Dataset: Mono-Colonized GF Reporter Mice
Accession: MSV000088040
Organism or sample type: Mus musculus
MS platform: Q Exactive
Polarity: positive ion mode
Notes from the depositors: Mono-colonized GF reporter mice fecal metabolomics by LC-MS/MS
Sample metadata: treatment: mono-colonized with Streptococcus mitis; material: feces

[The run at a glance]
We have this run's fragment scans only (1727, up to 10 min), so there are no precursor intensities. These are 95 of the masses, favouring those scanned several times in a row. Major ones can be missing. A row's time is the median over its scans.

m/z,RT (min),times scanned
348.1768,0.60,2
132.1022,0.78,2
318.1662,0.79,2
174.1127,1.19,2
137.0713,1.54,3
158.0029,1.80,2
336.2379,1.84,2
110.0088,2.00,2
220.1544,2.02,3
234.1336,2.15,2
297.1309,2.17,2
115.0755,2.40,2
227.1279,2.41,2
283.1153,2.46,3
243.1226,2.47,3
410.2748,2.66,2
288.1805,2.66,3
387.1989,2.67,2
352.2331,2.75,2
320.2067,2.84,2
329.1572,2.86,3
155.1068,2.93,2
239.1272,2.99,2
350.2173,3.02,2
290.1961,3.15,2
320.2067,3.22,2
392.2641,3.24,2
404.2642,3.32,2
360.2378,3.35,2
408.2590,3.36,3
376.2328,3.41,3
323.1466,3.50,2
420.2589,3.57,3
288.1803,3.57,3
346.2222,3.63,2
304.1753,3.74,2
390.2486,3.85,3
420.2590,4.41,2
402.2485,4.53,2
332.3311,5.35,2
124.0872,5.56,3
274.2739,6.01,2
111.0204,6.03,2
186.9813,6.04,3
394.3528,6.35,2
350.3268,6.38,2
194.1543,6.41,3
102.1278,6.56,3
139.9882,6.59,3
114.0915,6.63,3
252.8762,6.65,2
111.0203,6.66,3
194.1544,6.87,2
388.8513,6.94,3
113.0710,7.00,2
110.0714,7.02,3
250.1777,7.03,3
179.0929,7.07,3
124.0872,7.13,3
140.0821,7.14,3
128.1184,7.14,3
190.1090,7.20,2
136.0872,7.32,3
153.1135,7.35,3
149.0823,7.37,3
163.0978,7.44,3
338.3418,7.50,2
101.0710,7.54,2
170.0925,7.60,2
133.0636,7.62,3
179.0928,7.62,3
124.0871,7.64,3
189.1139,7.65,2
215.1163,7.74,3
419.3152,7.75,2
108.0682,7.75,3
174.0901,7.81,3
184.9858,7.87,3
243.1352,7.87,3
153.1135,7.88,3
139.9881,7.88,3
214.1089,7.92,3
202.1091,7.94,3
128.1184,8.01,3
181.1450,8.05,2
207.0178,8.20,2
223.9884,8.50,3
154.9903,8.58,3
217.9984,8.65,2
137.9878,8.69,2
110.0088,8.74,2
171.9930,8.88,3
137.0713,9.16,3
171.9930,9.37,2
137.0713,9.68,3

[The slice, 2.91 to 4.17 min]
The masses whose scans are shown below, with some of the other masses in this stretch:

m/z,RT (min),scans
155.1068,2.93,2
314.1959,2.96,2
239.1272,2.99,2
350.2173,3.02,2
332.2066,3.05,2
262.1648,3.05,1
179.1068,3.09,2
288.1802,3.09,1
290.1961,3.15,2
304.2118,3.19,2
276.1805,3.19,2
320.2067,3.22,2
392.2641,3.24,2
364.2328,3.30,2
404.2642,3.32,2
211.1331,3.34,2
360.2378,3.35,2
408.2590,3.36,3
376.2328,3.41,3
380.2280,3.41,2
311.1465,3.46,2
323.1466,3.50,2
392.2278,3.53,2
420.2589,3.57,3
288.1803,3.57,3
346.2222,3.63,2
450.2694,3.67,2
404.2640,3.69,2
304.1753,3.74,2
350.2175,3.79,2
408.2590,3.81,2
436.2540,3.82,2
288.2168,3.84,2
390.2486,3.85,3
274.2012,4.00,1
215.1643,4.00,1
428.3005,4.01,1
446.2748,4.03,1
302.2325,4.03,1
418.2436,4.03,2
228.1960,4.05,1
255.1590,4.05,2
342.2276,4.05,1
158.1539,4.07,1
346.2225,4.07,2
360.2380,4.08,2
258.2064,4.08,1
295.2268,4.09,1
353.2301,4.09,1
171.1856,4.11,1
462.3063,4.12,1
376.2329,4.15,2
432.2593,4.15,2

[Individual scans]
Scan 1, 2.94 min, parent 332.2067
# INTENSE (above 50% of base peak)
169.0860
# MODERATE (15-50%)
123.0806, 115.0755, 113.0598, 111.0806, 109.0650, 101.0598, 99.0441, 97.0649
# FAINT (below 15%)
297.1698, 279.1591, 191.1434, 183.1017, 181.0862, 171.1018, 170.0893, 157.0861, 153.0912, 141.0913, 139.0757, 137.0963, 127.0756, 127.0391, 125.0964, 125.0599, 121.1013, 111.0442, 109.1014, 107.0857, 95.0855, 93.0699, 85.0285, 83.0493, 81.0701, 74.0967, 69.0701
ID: The ion is C16H30NO6+. (p = 0.93).
Peak assignments:
- 297.1698 C16H25O5+ (H2O + NH3 lost)
- 279.1591 C16H23O4+ (2 H2O + NH3 lost)
- 191.1434 C13H19O+
- 183.1017 C10H15O3+
- 181.0862 C10H13O3+
- 171.1018 C9H15O3+
- 169.0860 C9H13O3+
- 157.0861 C8H13O3+
- 153.0912 C9H13O2+
- 141.0913 C8H13O2+
- 139.0757 C8H11O2+
- 137.0963 C9H13O+
- 127.0756 C7H11O2+
- 127.0391 C6H7O3+
- 125.0964 C8H13O+
- 125.0599 C7H9O2+
- 121.1013 C9H13+
- 115.0755 C6H11O2+
- 113.0598 C6H9O2+
- 111.0806 C7H11O+
- 111.0442 C6H7O2+
- 109.1014 C8H13+
- 109.0650 C7H9O+
- 107.0857 C8H11+
- 101.0598 C5H9O2+
- 99.0441 C5H7O2+
- 97.0649 C6H9O+
- 95.0855 C7H11+
- 93.0699 C7H9+
- 85.0285 C4H5O2+
- 83.0493 C5H7O+
- 81.0701 C6H9+
- 69.0701 C5H9+

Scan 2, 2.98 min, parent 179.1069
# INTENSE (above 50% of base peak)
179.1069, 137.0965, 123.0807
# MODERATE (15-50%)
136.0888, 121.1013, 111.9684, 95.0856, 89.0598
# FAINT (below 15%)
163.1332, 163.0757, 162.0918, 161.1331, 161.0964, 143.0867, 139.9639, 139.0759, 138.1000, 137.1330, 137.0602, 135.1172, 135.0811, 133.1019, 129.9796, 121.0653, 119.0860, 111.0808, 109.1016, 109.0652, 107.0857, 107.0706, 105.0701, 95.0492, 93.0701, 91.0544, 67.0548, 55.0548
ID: The ion is C11H15O2+. (p = 1.00).
Peak assignments:
- 179.1069 C11H15O2+ (precursor)
- 163.0757 C10H11O2+ (CH4 lost)
- 161.0964 C11H13O+ (H2O lost)
- 139.0759 C8H11O2+ (C3H4 lost)
- 137.0965 C9H13O+ (C2H2O lost)
- 137.0602 C8H9O2+ (C3H6 lost)
- 136.0888 C9H12O+•
- 135.1172 C10H15+ (CO2 lost)
- 135.0811 C9H11O+ (C2H4O lost)
- 133.1019 C10H13+ (CH2O2 lost)
- 121.1013 C9H13+ (C2H2O2 lost)
- 121.0653 C8H9O+ (C3H6O lost)
- 119.0860 C9H11+ (C2H4O2 lost)
- 111.0808 C7H11O+ (C4H4O lost)
- 109.1016 C8H13+ (C3H2O2 lost)
- 109.0652 C7H9O+ (C4H6O lost)
- 107.0857 C8H11+ (C3H4O2 lost)
- 105.0701 C8H9+ (C3H6O2 lost)
- 95.0856 C7H11+ (C4H4O2 lost)
- 95.0492 C6H7O+ (C5H8O lost)
- 93.0701 C7H9+ (C4H6O2 lost)
- 91.0544 C7H7+ (C4H8O2 lost)
- 67.0548 C5H7+
- 55.0548 C4H7+

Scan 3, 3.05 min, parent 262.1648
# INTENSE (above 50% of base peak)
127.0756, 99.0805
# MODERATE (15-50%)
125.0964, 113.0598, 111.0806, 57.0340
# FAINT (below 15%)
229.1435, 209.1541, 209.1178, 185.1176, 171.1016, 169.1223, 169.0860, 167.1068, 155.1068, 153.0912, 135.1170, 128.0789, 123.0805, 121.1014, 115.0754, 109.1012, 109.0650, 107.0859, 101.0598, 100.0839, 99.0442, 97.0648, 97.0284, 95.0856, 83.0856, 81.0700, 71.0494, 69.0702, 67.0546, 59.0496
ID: Ion C12H24NO5+, likely [M+NH4]+ of C12H20O5; structure open. (p = 0.94).
Peak assignments:
- 209.1178 C12H17O3+ (2 H2O + NH3 lost)
- 185.1176 C10H17O3+ (C2H7NO2 lost)
- 171.1016 C9H15O3+ (C3H9NO2 lost)
- 169.1223 C10H17O2+ (C2H7NO3 lost)
- 169.0860 C9H13O3+
- 167.1068 C10H15O2+
- 155.1068 C9H15O2+
- 153.0912 C9H13O2+
- 135.1170 C10H15+
- 127.0756 C7H11O2+
- 125.0964 C8H13O+
- 121.1014 C9H13+
- 115.0754 C6H11O2+
- 113.0598 C6H9O2+
- 111.0806 C7H11O+
- 109.1012 C8H13+
- 109.0650 C7H9O+
- 107.0859 C8H11+
- 101.0598 C5H9O2+
- 99.0805 C6H11O+
- 99.0442 C5H7O2+
- 97.0648 C6H9O+
- 97.0284 C5H5O2+
- 95.0856 C7H11+
- 83.0856 C6H11+
- 81.0700 C6H9+
- 71.0494 C4H7O+
- 69.0702 C5H9+
- 67.0546 C5H7+
- 59.0496 C3H7O+
- 57.0340 C3H5O+

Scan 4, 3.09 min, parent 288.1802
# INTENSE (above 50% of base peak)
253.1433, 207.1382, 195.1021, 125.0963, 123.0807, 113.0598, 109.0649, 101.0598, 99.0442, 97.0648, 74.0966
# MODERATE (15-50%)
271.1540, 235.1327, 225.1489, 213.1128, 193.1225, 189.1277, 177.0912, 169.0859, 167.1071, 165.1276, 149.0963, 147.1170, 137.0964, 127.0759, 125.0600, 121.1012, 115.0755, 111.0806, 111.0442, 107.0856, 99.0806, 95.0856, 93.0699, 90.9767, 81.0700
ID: The ion is C14H26NO5+. (p = 0.97).
Peak assignments:
- 271.1540 C14H23O5+ (NH3 lost)
- 253.1433 C14H21O4+ (H2O + NH3 lost)
- 235.1327 C14H19O3+ (2 H2O + NH3 lost)
- 225.1489 C13H21O3+ (CH5NO2 lost)
- 213.1128 C11H17O4+ (C3H9NO lost)
- 207.1382 C13H19O2+
- 195.1021 C11H15O3+
- 193.1225 C12H17O2+
- 189.1277 C13H17O+
- 177.0912 C11H13O2+
- 169.0859 C9H13O3+
- 167.1071 C10H15O2+
- 165.1276 C11H17O+
- 149.0963 C10H13O+
- 147.1170 C11H15+
- 137.0964 C9H13O+
- 127.0759 C7H11O2+
- 125.0963 C8H13O+
- 125.0600 C7H9O2+
- 121.1012 C9H13+
- 115.0755 C6H11O2+
- 113.0598 C6H9O2+
- 111.0806 C7H11O+
- 111.0442 C6H7O2+
- 109.0649 C7H9O+
- 107.0856 C8H11+
- 101.0598 C5H9O2+
- 99.0806 C6H11O+
- 99.0442 C5H7O2+
- 97.0648 C6H9O+
- 95.0856 C7H11+
- 93.0699 C7H9+
- 81.0700 C6H9+

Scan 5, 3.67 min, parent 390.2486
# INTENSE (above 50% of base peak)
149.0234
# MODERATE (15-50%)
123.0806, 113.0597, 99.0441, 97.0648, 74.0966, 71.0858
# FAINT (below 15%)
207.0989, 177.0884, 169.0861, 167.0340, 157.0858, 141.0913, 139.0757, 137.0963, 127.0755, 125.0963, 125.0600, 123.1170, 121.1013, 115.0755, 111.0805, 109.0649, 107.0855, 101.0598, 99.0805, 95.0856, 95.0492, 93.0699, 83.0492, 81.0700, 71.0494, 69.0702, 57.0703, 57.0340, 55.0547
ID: The ion is C19H36NO7+. (p = 0.97).
Peak assignments:
- 169.0861 C9H13O3+
- 167.0340 C8H7O4+
- 149.0234 C8H5O3+
- 139.0757 C8H11O2+
- 137.0963 C9H13O+
- 127.0755 C7H11O2+
- 121.1013 C9H13+
- 115.0755 C6H11O2+
- 113.0597 C6H9O2+
- 111.0805 C7H11O+
- 109.0649 C7H9O+
- 107.0855 C8H11+
- 101.0598 C5H9O2+
- 99.0805 C6H11O+
- 99.0441 C5H7O2+
- 97.0648 C6H9O+
- 95.0856 C7H11+
- 81.0700 C6H9+
- 71.0858 C5H11+
- 57.0703 C4H9+

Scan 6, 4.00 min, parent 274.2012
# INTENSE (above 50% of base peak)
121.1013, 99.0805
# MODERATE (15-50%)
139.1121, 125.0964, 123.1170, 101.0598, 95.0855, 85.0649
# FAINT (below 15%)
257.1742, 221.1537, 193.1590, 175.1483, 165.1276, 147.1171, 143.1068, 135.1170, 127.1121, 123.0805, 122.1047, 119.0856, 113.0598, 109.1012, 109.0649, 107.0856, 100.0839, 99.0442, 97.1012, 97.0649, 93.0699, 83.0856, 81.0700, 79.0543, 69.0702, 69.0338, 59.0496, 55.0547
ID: The ion is C14H28NO4+. (p = 0.98).
Peak assignments:
- 257.1742 C14H25O4+ (NH3 lost)
- 221.1537 C14H21O2+ (2 H2O + NH3 lost)
- 193.1590 C13H21O+
- 175.1483 C13H19+
- 147.1171 C11H15+
- 143.1068 C8H15O2+
- 139.1121 C9H15O+
- 135.1170 C10H15+
- 127.1121 C8H15O+
- 125.0964 C8H13O+
- 123.1170 C9H15+
- 121.1013 C9H13+
- 119.0856 C9H11+
- 113.0598 C6H9O2+
- 109.1012 C8H13+
- 109.0649 C7H9O+
- 107.0856 C8H11+
- 101.0598 C5H9O2+
- 99.0805 C6H11O+
- 99.0442 C5H7O2+
- 97.1012 C7H13+
- 97.0649 C6H9O+
- 95.0855 C7H11+
- 93.0699 C7H9+
- 85.0649 C5H9O+
- 83.0856 C6H11+
- 81.0700 C6H9+
- 69.0702 C5H9+
- 69.0338 C4H5O+
- 59.0496 C3H7O+
- 55.0547 C4H7+

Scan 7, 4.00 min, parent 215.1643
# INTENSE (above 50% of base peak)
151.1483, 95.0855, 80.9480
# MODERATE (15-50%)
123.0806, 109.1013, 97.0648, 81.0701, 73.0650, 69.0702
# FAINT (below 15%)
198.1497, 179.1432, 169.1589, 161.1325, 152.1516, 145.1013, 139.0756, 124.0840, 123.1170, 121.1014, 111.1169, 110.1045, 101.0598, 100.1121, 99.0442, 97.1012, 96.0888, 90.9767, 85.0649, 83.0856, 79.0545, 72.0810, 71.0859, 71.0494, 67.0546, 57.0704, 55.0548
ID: Ion C12H23O3+, likely [M+H]+ of C12H22O3; structure open. (p = 0.98).
Peak assignments:
- 161.1325 C12H17+ (3 H2O lost)
- 151.1483 C11H19+ (CH2O2 + H2O lost)
- 123.1170 C9H15+ (C3H8O3 lost)
- 121.1014 C9H13+
- 111.1169 C8H15+
- 109.1013 C8H13+
- 99.0442 C5H7O2+
- 97.1012 C7H13+
- 97.0648 C6H9O+
- 95.0855 C7H11+
- 83.0856 C6H11+
- 81.0701 C6H9+
- 73.0650 C4H9O+
- 69.0702 C5H9+
- 67.0546 C5H7+
- 57.0704 C4H9+
- 55.0548 C4H7+

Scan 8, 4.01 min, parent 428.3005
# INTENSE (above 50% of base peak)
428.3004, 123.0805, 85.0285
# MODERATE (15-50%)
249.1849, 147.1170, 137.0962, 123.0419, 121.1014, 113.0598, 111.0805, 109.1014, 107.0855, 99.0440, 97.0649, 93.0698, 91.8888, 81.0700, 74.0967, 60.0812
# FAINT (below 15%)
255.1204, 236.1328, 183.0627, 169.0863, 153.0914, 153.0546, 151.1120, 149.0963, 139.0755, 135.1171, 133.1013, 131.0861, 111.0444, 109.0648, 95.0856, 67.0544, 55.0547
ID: [M+H]+ of CAR 16:2;O2, C23H41NO6 (rule-based lipid annotation).
Peak assignments:
- 428.3004 C23H42NO6+ (precursor)
- 249.1849 C16H25O2+
- 169.0863 C9H13O3+
- 153.0914 C9H13O2+
- 153.0546 C8H9O3+
- 151.1120 C10H15O+
- 149.0963 C10H13O+
- 147.1170 C11H15+
- 139.0755 C8H11O2+
- 137.0962 C9H13O+
- 135.1171 C10H15+
- 133.1013 C10H13+
- 131.0861 C10H11+
- 121.1014 C9H13+
- 113.0598 C6H9O2+
- 111.0805 C7H11O+
- 111.0444 C6H7O2+
- 109.1014 C8H13+
- 109.0648 C7H9O+
- 107.0855 C8H11+
- 99.0440 C5H7O2+
- 97.0649 C6H9O+
- 95.0856 C7H11+
- 93.0698 C7H9+
- 85.0285 C4H5O2+
- 81.0700 C6H9+
- 74.0967 C4H12N+
- 67.0544 C5H7+
- 60.0812 C3H10N+
- 55.0547 C4H7+

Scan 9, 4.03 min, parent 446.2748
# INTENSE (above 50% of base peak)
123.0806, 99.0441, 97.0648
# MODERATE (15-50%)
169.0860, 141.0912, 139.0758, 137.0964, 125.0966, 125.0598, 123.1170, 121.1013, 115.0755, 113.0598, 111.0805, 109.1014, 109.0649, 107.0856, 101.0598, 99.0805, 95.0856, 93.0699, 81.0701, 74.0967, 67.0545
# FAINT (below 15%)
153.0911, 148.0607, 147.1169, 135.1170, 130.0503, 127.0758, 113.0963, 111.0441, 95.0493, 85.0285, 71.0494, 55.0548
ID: The ion is C22H40NO8+. (p = 0.99).
Peak assignments:
- 169.0860 C9H13O3+
- 153.0911 C9H13O2+
- 147.1169 C11H15+
- 141.0912 C8H13O2+
- 139.0758 C8H11O2+
- 137.0964 C9H13O+
- 135.1170 C10H15+
- 127.0758 C7H11O2+
- 125.0966 C8H13O+
- 125.0598 C7H9O2+
- 123.1170 C9H15+
- 121.1013 C9H13+
- 115.0755 C6H11O2+
- 113.0963 C7H13O+
- 113.0598 C6H9O2+
- 111.0805 C7H11O+
- 111.0441 C6H7O2+
- 109.1014 C8H13+
- 109.0649 C7H9O+
- 107.0856 C8H11+
- 101.0598 C5H9O2+
- 99.0805 C6H11O+
- 99.0441 C5H7O2+
- 97.0648 C6H9O+
- 95.0856 C7H11+
- 95.0493 C6H7O+
- 93.0699 C7H9+
- 85.0285 C4H5O2+
- 81.0701 C6H9+
- 71.0494 C4H7O+
- 67.0545 C5H7+
- 55.0548 C4H7+

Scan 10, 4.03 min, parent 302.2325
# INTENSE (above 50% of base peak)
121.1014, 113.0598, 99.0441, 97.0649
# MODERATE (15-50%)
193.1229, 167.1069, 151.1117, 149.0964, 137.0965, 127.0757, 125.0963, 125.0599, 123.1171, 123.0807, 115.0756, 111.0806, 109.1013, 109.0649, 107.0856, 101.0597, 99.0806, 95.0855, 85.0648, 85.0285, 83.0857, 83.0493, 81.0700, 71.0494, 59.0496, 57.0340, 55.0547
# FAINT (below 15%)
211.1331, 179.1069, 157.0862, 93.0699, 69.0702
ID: Tentative composition C16H32NO4+. (p = 0.79).
Peak assignments:
- 157.0862 C8H13O3+
- 151.1117 C10H15O+
- 149.0964 C10H13O+
- 137.0965 C9H13O+
- 127.0757 C7H11O2+
- 125.0963 C8H13O+
- 125.0599 C7H9O2+
- 123.1171 C9H15+
- 121.1014 C9H13+
- 115.0756 C6H11O2+
- 113.0598 C6H9O2+
- 111.0806 C7H11O+
- 109.1013 C8H13+
- 109.0649 C7H9O+
- 107.0856 C8H11+
- 101.0597 C5H9O2+
- 99.0806 C6H11O+
- 99.0441 C5H7O2+
- 97.0649 C6H9O+
- 95.0855 C7H11+
- 93.0699 C7H9+
- 85.0648 C5H9O+
- 85.0285 C4H5O2+
- 83.0857 C6H11+
- 83.0493 C5H7O+
- 81.0700 C6H9+
- 71.0494 C4H7O+
- 69.0702 C5H9+
- 59.0496 C3H7O+
- 57.0340 C3H5O+
- 55.0547 C4H7+

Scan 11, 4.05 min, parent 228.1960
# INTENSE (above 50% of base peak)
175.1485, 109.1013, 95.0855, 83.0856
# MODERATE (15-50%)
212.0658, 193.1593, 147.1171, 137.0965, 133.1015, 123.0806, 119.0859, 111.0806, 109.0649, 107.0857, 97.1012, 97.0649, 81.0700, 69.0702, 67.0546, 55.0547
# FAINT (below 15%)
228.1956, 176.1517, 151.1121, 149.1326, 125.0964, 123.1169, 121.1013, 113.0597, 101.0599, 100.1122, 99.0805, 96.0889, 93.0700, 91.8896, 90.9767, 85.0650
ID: The ion is C13H26NO2+. (p = 1.00).
Peak assignments:
- 228.1956 C13H26NO2+ (precursor)
- 193.1593 C13H21O+ (H2O + NH3 lost)
- 175.1485 C13H19+ (2 H2O + NH3 lost)
- 151.1121 C10H15O+
- 149.1326 C11H17+
- 147.1171 C11H15+
- 133.1015 C10H13+
- 125.0964 C8H13O+
- 123.1169 C9H15+
- 121.1013 C9H13+
- 119.0859 C9H11+
- 113.0597 C6H9O2+
- 111.0806 C7H11O+
- 109.1013 C8H13+
- 109.0649 C7H9O+
- 107.0857 C8H11+
- 101.0599 C5H9O2+
- 100.1122 C6H14N+
- 99.0805 C6H11O+
- 97.1012 C7H13+
- 97.0649 C6H9O+
- 95.0855 C7H11+
- 93.0700 C7H9+
- 85.0650 C5H9O+
- 83.0856 C6H11+
- 81.0700 C6H9+
- 69.0702 C5H9+
- 67.0546 C5H7+
- 55.0547 C4H7+

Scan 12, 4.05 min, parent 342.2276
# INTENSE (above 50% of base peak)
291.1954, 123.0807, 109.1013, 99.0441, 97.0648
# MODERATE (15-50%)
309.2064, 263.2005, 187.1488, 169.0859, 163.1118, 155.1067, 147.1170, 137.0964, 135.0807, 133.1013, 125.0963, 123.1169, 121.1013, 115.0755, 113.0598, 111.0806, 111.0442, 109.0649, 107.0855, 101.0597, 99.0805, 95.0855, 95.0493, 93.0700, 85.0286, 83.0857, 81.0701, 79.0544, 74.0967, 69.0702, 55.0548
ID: Tentative composition C18H32NO5+. (p = 0.88).
Peak assignments:
- 263.2005 C17H27O2+ (CH5NO3 lost)
- 187.1488 C14H19+
- 169.0859 C9H13O3+
- 163.1118 C11H15O+
- 155.1067 C9H15O2+
- 147.1170 C11H15+
- 137.0964 C9H13O+
- 135.0807 C9H11O+
- 133.1013 C10H13+
- 125.0963 C8H13O+
- 123.1169 C9H15+
- 121.1013 C9H13+
- 115.0755 C6H11O2+
- 113.0598 C6H9O2+
- 111.0806 C7H11O+
- 111.0442 C6H7O2+
- 109.1013 C8H13+
- 109.0649 C7H9O+
- 107.0855 C8H11+
- 101.0597 C5H9O2+
- 99.0805 C6H11O+
- 99.0441 C5H7O2+
- 97.0648 C6H9O+
- 95.0855 C7H11+
- 95.0493 C6H7O+
- 93.0700 C7H9+
- 85.0286 C4H5O2+
- 83.0857 C6H11+
- 81.0701 C6H9+
- 79.0544 C6H7+
- 74.0967 C4H12N+
- 69.0702 C5H9+
- 55.0548 C4H7+

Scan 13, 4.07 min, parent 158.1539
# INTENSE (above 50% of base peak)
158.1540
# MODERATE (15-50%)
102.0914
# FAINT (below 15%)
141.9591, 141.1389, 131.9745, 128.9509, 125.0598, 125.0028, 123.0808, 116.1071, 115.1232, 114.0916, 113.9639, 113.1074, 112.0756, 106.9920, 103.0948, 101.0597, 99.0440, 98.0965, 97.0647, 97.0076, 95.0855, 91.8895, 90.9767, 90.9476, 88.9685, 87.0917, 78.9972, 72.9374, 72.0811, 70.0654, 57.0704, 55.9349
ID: The ion is C9H20NO+. (p = 1.00).
Peak assignments:
- 158.1540 C9H20NO+ (precursor)
- 116.1071 C6H14NO+ (C3H6 lost)
- 114.0916 C6H12NO+ (C3H8 lost)
- 102.0914 C5H12NO+ (C4H8 lost)
- 98.0965 C6H12N+ (C3H8O lost)
- 72.0811 C4H10N+ (C5H10O lost)
- 70.0654 C4H8N+ (C5H12O lost)
- 57.0704 C4H9+

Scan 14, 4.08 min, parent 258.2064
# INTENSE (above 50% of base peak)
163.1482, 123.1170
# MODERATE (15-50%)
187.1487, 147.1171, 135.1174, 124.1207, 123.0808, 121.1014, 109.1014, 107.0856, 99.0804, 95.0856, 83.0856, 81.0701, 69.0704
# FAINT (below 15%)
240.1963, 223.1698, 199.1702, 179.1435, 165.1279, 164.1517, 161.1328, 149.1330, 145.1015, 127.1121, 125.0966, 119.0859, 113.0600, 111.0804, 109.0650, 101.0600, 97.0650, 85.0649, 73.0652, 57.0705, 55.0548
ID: Ion C14H28NO3+, likely [M+NH4]+ of C14H24O3; structure open. (p = 0.87).
Peak assignments:
- 240.1963 C14H26NO2+ (H2O lost)
- 223.1698 C14H23O2+ (H2O + NH3 lost)
- 199.1702 C12H23O2+ (C2H5NO lost)
- 187.1487 C14H19+
- 179.1435 C12H19O+
- 165.1279 C11H17O+
- 163.1482 C12H19+
- 161.1328 C12H17+
- 149.1330 C11H17+
- 147.1171 C11H15+
- 145.1015 C11H13+
- 135.1174 C10H15+
- 127.1121 C8H15O+
- 125.0966 C8H13O+
- 123.1170 C9H15+
- 121.1014 C9H13+
- 119.0859 C9H11+
- 113.0600 C6H9O2+
- 111.0804 C7H11O+
- 109.1014 C8H13+
- 109.0650 C7H9O+
- 107.0856 C8H11+
- 101.0600 C5H9O2+
- 99.0804 C6H11O+
- 97.0650 C6H9O+
- 95.0856 C7H11+
- 85.0649 C5H9O+
- 83.0856 C6H11+
- 81.0701 C6H9+
- 73.0652 C4H9O+
- 69.0704 C5H9+
- 57.0705 C4H9+
- 55.0548 C4H7+

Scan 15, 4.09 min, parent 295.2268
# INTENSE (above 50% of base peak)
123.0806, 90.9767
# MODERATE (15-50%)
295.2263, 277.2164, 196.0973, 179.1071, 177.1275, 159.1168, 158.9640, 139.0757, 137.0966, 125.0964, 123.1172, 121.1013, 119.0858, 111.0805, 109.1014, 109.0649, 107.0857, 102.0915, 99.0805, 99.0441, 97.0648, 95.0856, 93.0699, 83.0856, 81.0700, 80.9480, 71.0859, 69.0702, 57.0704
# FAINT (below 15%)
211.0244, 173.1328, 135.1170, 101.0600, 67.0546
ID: The ion is C18H31O3+. (p = 1.00).
Peak assignments:
- 295.2263 C18H31O3+ (precursor)
- 277.2164 C18H29O2+ (H2O lost)
- 179.1071 C11H15O2+
- 177.1275 C12H17O+
- 159.1168 C12H15+
- 139.0757 C8H11O2+
- 137.0966 C9H13O+
- 135.1170 C10H15+
- 125.0964 C8H13O+
- 123.1172 C9H15+
- 121.1013 C9H13+
- 119.0858 C9H11+
- 111.0805 C7H11O+
- 109.1014 C8H13+
- 109.0649 C7H9O+
- 107.0857 C8H11+
- 101.0600 C5H9O2+
- 99.0805 C6H11O+
- 99.0441 C5H7O2+
- 97.0648 C6H9O+
- 95.0856 C7H11+
- 93.0699 C7H9+
- 83.0856 C6H11+
- 81.0700 C6H9+
- 71.0859 C5H11+
- 69.0702 C5H9+
- 67.0546 C5H7+
- 57.0704 C4H9+

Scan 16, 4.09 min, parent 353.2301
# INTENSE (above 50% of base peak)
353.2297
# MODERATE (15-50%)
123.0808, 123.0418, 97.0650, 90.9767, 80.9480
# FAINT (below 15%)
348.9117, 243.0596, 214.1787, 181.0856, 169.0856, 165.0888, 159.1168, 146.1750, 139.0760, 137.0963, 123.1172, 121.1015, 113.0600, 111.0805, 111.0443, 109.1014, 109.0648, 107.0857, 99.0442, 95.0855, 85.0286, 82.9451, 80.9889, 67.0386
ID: Ion C18H34NaO5+, likely [M+Na]+ of C18H34O5; structure open. This scan alone may not settle the call. (p = 0.71).
Peak assignments:
- 353.2297 C18H34NaO5+ (precursor)
- 181.0856 C10H13O3+
- 169.0856 C9H13O3+
- 165.0888 C8H14NaO2+
- 159.1168 C12H15+
- 139.0760 C8H11O2+
- 137.0963 C9H13O+
- 123.1172 C9H15+
- 123.0418 C5H8NaO2+
- 121.1015 C9H13+
- 113.0600 C6H9O2+
- 111.0805 C7H11O+
- 111.0443 C6H7O2+
- 109.1014 C8H13+
- 109.0648 C7H9O+
- 107.0857 C8H11+
- 99.0442 C5H7O2+
- 97.0650 C6H9O+
- 95.0855 C7H11+
- 85.0286 C4H5O2+

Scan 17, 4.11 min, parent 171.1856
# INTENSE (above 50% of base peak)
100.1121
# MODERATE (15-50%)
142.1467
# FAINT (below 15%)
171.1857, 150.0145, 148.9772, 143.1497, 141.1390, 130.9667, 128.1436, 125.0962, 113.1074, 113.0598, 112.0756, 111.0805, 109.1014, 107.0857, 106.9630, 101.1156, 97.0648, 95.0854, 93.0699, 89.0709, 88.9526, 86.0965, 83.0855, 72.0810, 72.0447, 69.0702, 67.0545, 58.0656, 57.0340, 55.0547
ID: Ion C10H23N2+, likely [M+H]+ of C10H22N2; structure open. (p = 0.88).
Peak assignments:
- 171.1857 C10H23N2+ (precursor)
- 128.1436 C8H18N+ (C2H5N lost)
- 113.1074 C6H13N2+ (C4H10 lost)
- 100.1121 C6H14N+ (C4H9N lost)
- 86.0965 C5H12N+ (C5H11N lost)
- 72.0810 C4H10N+ (C6H13N lost)
Chance of each structure for C10H22N2 [M+H]+:
- N,N,N',N'-tetraethylethene-1,2-diamine, CCN(C=CN(CC)CC)CC: 0.17
- other: 0.83

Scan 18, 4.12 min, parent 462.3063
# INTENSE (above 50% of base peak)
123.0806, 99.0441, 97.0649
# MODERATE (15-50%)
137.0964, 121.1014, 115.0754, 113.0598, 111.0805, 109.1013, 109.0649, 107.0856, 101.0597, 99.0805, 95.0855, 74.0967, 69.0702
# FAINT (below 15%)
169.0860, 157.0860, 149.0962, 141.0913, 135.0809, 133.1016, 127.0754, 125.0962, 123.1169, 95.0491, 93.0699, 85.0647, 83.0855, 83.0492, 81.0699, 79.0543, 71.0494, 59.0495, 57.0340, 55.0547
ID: Tentative composition C23H44NO8+. (p = 0.63).
Peak assignments:
- 169.0860 C9H13O3+
- 157.0860 C8H13O3+
- 149.0962 C10H13O+
- 141.0913 C8H13O2+
- 137.0964 C9H13O+
- 135.0809 C9H11O+
- 133.1016 C10H13+
- 127.0754 C7H11O2+
- 125.0962 C8H13O+
- 123.1169 C9H15+
- 121.1014 C9H13+
- 115.0754 C6H11O2+
- 113.0598 C6H9O2+
- 111.0805 C7H11O+
- 109.1013 C8H13+
- 109.0649 C7H9O+
- 107.0856 C8H11+
- 101.0597 C5H9O2+
- 99.0805 C6H11O+
- 99.0441 C5H7O2+
- 97.0649 C6H9O+
- 95.0855 C7H11+
- 95.0491 C6H7O+
- 93.0699 C7H9+
- 85.0647 C5H9O+
- 83.0855 C6H11+
- 83.0492 C5H7O+
- 81.0699 C6H9+
- 79.0543 C6H7+
- 71.0494 C4H7O+
- 69.0702 C5H9+
- 59.0495 C3H7O+
- 57.0340 C3H5O+
- 55.0547 C4H7+

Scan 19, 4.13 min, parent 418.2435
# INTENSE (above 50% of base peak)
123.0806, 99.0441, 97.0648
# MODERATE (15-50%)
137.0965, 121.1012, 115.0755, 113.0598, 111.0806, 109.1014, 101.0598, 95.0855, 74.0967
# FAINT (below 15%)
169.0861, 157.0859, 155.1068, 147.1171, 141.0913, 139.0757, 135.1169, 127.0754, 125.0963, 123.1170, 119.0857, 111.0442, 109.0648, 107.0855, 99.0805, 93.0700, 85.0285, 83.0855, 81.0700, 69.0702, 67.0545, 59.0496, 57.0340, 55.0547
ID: Tentative composition C20H36NO8+. (p = 0.80).
Peak assignments:
- 169.0861 C9H13O3+
- 157.0859 C8H13O3+
- 155.1068 C9H15O2+
- 147.1171 C11H15+
- 141.0913 C8H13O2+
- 139.0757 C8H11O2+
- 137.0965 C9H13O+
- 135.1169 C10H15+
- 127.0754 C7H11O2+
- 125.0963 C8H13O+
- 123.1170 C9H15+
- 121.1012 C9H13+
- 119.0857 C9H11+
- 115.0755 C6H11O2+
- 113.0598 C6H9O2+
- 111.0806 C7H11O+
- 111.0442 C6H7O2+
- 109.1014 C8H13+
- 109.0648 C7H9O+
- 107.0855 C8H11+
- 101.0598 C5H9O2+
- 99.0805 C6H11O+
- 99.0441 C5H7O2+
- 97.0648 C6H9O+
- 95.0855 C7H11+
- 93.0700 C7H9+
- 85.0285 C4H5O2+
- 83.0855 C6H11+
- 81.0700 C6H9+
- 69.0702 C5H9+
- 67.0545 C5H7+
- 59.0496 C3H7O+
- 57.0340 C3H5O+
- 55.0547 C4H7+

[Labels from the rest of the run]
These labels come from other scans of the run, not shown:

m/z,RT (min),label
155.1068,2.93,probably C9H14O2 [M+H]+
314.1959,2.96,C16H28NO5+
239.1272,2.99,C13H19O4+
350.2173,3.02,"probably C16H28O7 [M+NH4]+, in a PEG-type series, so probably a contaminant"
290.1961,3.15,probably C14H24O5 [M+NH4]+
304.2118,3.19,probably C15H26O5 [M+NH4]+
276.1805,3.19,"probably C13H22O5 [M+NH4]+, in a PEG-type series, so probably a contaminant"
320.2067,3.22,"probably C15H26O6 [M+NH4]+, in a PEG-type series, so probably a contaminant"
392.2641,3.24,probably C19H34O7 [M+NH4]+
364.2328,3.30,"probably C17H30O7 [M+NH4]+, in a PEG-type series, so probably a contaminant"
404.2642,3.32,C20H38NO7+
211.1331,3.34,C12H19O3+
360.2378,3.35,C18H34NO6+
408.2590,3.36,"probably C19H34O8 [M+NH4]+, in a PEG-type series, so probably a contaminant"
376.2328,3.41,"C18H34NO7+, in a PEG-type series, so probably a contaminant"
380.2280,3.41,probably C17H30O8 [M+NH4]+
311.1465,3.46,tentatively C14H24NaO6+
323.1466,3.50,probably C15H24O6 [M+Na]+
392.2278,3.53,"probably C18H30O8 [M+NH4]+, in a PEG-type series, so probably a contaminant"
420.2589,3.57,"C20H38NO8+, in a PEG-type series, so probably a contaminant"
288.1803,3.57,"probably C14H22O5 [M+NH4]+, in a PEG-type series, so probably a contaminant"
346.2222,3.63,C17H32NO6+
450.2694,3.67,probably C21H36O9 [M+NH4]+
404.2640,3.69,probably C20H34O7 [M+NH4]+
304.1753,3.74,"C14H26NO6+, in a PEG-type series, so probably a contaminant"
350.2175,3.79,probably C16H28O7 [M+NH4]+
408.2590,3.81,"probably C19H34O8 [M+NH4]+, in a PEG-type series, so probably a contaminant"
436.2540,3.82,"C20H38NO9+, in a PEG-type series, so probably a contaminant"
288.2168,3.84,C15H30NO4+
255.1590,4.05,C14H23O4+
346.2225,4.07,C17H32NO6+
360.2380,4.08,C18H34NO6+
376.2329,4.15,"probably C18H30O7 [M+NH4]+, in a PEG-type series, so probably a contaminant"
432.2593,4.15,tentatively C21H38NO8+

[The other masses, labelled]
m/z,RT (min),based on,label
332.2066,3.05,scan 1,"C16H30NO6+, in a PEG-type series, so probably a contaminant"
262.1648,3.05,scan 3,"probably C12H20O5 [M+NH4]+, in a PEG-type series, so probably a contaminant"
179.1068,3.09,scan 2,C11H15O2+
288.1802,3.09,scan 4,"C14H26NO5+, in a PEG-type series, so probably a contaminant"
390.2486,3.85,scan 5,C19H36NO7+
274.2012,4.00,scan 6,C14H28NO4+
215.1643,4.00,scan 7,probably C12H22O3 [M+H]+
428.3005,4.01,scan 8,"CAR 16:2;O2, C23H41NO6 [M+H]+"
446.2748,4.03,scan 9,C22H40NO8+
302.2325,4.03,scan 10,tentatively C16H32NO4+
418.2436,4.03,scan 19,tentatively C20H36NO8+
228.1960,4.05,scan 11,C13H26NO2+
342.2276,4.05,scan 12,tentatively C18H32NO5+
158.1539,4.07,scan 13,C9H20NO+
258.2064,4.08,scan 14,probably C14H24O3 [M+NH4]+
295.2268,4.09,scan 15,C18H31O3+
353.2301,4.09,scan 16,probably C18H34O5 [M+Na]+
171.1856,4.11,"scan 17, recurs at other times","probably C10H22N2 [M+H]+ (perhaps background, or a peak's tail)"
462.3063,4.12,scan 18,tentatively C23H44NO8+